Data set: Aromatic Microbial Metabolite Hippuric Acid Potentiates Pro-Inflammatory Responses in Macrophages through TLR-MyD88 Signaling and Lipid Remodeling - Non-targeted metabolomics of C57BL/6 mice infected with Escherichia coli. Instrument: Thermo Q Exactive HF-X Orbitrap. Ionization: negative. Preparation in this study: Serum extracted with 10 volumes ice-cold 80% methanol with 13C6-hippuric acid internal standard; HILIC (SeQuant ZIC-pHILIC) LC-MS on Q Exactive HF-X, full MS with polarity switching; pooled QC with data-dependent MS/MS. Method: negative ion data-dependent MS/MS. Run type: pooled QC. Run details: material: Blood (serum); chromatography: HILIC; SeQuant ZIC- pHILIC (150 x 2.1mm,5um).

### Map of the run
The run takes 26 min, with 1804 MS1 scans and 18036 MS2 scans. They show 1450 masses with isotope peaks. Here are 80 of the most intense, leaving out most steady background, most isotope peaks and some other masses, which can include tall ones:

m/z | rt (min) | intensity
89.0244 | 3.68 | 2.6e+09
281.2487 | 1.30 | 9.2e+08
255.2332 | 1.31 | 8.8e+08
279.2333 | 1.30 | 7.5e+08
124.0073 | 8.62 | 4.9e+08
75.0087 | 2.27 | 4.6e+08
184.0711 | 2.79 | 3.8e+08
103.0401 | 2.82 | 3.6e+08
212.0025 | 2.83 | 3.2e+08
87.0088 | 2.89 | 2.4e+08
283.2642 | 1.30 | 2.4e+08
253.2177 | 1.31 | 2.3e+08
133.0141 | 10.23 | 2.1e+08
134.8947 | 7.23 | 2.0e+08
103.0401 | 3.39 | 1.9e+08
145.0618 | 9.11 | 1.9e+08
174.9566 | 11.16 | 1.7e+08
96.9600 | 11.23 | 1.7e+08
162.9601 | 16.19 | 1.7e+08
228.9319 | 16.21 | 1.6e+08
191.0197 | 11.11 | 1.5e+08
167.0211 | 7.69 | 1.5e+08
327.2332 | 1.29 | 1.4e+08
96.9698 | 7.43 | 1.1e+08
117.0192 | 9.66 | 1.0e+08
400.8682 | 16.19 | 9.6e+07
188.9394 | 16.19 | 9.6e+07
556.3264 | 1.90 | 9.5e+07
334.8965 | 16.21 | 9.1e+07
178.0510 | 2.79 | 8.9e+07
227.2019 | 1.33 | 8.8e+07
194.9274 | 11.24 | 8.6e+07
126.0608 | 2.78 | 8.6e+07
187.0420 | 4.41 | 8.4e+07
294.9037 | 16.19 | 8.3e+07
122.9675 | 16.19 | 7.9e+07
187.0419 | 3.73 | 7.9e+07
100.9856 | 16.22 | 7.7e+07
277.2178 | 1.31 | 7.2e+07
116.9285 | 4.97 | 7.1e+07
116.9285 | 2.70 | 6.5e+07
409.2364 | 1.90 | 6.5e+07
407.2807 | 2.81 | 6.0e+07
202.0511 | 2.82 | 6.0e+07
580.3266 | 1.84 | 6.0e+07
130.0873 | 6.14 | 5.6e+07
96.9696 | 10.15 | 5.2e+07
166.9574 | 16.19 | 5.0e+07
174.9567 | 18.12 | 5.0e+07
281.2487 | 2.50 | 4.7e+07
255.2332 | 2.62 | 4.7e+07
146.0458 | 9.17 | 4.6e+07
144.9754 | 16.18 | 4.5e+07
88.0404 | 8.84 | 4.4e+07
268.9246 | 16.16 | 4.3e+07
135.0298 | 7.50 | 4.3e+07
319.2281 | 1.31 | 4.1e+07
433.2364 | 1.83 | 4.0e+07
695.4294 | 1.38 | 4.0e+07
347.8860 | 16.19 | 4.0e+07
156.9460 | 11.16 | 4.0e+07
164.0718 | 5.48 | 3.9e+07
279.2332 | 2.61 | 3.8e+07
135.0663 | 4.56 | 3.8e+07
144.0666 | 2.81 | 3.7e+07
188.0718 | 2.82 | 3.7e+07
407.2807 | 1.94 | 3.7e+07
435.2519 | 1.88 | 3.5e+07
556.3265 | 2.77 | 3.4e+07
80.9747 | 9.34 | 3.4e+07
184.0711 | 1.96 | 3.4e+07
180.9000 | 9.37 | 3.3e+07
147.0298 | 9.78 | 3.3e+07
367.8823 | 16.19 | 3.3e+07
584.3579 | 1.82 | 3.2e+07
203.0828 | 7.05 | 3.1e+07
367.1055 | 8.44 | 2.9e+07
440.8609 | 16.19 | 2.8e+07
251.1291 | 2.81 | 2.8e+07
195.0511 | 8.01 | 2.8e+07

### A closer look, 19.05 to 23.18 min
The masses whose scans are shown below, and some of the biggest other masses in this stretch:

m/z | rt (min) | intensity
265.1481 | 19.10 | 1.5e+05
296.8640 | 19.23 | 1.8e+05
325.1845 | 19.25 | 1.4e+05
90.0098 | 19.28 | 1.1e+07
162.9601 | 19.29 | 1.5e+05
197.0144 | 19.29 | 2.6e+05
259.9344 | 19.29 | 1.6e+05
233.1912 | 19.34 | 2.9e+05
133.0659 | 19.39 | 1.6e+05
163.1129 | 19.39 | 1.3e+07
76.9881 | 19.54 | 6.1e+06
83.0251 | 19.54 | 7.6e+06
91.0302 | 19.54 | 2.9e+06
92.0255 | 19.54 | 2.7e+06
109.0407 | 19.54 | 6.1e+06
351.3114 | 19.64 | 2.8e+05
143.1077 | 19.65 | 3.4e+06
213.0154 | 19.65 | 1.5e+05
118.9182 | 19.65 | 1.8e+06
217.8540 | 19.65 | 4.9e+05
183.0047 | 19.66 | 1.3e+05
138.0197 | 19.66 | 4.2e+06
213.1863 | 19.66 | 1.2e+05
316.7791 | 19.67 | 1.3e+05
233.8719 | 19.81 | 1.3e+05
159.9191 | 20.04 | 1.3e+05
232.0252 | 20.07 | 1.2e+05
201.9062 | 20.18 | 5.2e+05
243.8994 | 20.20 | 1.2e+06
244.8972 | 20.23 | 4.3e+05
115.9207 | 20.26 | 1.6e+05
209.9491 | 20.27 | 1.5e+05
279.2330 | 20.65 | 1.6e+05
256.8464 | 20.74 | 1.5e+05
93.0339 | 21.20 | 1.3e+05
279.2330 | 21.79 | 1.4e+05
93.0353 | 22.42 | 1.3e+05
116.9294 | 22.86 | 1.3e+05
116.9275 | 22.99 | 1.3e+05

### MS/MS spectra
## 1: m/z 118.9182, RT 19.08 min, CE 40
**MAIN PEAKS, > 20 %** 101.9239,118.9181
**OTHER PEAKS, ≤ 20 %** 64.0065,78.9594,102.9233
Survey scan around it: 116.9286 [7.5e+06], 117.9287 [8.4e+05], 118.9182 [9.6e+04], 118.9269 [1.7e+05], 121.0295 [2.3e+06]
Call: Reads as inorganic or metal-containing ion. The spectrum may be mixed.

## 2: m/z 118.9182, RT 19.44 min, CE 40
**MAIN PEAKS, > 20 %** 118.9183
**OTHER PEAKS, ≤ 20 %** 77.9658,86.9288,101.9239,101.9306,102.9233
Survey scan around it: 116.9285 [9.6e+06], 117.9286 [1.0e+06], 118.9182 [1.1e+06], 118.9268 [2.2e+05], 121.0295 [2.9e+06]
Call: Reads as inorganic or metal-containing ion. This scan alone may not settle the call.

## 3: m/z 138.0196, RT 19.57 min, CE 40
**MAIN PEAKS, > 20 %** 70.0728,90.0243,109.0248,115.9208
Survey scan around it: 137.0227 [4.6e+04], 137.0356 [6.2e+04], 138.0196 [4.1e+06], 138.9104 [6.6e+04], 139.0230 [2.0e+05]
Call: Ion formula probably C6H4NO3-. Some main peaks are unassigned, so the spectrum may be mixed.

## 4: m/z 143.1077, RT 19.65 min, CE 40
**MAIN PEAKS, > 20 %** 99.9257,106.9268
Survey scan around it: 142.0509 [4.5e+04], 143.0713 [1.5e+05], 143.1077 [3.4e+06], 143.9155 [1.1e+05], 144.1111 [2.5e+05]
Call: The ion is C8H15O2-. This scan alone may not settle the call. Some main peaks are unassigned, so the spectrum may be mixed.

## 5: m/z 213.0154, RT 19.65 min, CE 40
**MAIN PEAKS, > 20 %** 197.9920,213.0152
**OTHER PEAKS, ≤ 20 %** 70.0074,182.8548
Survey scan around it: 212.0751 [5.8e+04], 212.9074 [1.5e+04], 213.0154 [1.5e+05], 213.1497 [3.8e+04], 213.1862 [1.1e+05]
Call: Ion C7H5N2O6-, likely [M-H]- of C7H6N2O6; structure open.
Ranked candidates for C7H6N2O6 [M-H]-:
- 2-Methoxy-4,6-dinitrophenol, COc1cc([N+](=O)[O-])cc([N+](=O)[O-])c1O 0.09
- COc1cc([N+](=O)[O-])c(O)cc1[N+](=O)[O-] (in silico) 0.07
- 3,5-dinitroguaiacol, COc1c(O)cc([N+](=O)[O-])cc1[N+](=O)[O-] 0.05
- something else 0.79

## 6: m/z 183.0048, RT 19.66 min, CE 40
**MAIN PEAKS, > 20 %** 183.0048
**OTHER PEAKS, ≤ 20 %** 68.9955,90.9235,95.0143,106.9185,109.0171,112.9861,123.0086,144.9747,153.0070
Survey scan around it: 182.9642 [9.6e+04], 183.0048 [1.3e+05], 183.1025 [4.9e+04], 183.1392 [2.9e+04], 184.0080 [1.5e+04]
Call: Ion C6H3N2O5-, likely [M-H]- of C6H4N2O5; structure open. The spectrum may be mixed.

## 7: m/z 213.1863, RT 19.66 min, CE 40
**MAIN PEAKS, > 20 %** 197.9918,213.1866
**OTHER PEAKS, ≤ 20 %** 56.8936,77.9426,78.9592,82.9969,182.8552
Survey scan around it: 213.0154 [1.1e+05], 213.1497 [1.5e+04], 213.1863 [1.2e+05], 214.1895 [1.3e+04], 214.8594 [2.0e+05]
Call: Ion formula probably C13H25O2-. The spectrum may be mixed.

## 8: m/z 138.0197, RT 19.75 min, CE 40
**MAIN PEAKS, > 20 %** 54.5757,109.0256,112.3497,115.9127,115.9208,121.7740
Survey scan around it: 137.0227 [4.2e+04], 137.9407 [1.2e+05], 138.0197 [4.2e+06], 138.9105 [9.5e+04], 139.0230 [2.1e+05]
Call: Ion formula probably C6H4NO3-. This scan alone may not settle the call. Some main peaks are unassigned, so the spectrum may be mixed.

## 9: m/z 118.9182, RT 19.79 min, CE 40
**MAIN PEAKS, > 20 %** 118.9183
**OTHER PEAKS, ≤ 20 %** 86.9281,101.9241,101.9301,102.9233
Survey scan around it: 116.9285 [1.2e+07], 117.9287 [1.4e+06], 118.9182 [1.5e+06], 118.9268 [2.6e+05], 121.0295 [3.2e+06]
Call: Reads as inorganic or metal-containing ion. This scan alone may not settle the call.

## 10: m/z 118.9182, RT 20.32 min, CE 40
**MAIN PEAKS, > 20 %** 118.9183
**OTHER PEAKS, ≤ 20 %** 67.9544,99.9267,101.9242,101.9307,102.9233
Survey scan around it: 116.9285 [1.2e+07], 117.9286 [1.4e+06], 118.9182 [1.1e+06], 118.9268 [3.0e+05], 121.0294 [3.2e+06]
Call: Reads as inorganic or metal-containing ion.

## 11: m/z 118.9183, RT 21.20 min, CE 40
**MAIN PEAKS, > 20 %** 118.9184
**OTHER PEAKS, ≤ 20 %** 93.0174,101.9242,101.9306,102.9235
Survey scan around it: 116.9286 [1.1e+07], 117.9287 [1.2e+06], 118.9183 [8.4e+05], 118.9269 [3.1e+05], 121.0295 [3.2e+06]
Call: Reads as inorganic or metal-containing ion.

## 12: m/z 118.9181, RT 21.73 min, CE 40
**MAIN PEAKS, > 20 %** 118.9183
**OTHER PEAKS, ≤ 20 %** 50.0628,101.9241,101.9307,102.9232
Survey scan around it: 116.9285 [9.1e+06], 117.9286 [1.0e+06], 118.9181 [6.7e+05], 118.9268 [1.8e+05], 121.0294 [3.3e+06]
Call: Reads as inorganic or metal-containing ion.

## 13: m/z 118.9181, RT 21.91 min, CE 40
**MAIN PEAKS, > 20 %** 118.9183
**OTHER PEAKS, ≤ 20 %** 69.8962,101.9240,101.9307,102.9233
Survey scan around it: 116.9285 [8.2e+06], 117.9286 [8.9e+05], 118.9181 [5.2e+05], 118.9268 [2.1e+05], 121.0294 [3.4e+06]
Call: Reads as inorganic or metal-containing ion.

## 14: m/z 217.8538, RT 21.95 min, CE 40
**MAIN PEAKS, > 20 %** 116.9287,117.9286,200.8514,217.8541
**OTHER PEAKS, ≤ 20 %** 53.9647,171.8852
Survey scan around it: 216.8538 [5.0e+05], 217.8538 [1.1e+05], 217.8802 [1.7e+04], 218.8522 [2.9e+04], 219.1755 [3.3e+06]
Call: Reads as inorganic or metal-containing ion.

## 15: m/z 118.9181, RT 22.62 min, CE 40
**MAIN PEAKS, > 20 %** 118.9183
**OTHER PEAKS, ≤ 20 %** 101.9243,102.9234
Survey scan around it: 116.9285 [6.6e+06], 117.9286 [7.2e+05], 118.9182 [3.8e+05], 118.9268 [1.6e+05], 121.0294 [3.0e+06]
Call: Reads as inorganic or metal-containing ion. This scan alone may not settle the call.

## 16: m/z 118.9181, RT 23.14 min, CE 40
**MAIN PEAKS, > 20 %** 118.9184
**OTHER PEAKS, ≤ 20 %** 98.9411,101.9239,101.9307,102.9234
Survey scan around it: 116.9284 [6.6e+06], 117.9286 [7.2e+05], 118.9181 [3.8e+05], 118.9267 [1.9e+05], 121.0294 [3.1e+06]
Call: Reads as inorganic or metal-containing ion.

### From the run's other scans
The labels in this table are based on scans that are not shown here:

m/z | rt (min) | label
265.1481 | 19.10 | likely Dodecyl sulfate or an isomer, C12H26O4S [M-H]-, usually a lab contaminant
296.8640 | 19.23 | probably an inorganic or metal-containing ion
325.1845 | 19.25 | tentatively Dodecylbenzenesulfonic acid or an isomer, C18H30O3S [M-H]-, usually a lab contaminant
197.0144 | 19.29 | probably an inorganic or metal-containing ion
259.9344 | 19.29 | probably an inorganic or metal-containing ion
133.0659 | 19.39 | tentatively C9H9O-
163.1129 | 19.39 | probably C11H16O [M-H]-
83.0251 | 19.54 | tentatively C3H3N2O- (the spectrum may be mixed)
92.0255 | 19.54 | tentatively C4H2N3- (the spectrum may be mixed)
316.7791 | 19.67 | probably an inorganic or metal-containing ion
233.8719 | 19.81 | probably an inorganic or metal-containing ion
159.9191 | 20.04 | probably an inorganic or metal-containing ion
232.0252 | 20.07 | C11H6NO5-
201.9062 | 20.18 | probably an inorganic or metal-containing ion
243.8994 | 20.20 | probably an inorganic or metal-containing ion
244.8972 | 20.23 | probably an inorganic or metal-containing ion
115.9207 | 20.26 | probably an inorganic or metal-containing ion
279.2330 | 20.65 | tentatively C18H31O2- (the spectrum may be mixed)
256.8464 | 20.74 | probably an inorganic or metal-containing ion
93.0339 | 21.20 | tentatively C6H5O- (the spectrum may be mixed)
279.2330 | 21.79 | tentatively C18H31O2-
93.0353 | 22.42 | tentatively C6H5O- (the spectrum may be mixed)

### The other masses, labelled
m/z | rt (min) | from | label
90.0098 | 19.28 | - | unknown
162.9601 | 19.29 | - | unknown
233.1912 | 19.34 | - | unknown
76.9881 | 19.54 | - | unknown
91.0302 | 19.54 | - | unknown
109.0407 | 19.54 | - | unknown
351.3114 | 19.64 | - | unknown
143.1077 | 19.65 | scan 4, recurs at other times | probably C8H15O2- (the spectrum may be mixed) (perhaps background, or a peak's tail)
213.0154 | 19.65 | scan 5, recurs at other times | probably C7H6N2O6 [M-H]- (perhaps background, or a peak's tail)
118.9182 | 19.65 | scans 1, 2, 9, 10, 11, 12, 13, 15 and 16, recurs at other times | probably an inorganic or metal-containing ion (perhaps background, or a peak's tail)
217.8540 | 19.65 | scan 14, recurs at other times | probably an inorganic or metal-containing ion (perhaps background, or a peak's tail)
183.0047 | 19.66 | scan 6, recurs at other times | probably C6H4N2O5 [M-H]- (the spectrum may be mixed) (perhaps background, or a peak's tail)
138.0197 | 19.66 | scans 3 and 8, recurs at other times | tentatively C6H4NO3- (the spectrum may be mixed) (perhaps background, or a peak's tail)
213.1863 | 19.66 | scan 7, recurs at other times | tentatively C13H25O2- (the spectrum may be mixed) (perhaps background, or a peak's tail)
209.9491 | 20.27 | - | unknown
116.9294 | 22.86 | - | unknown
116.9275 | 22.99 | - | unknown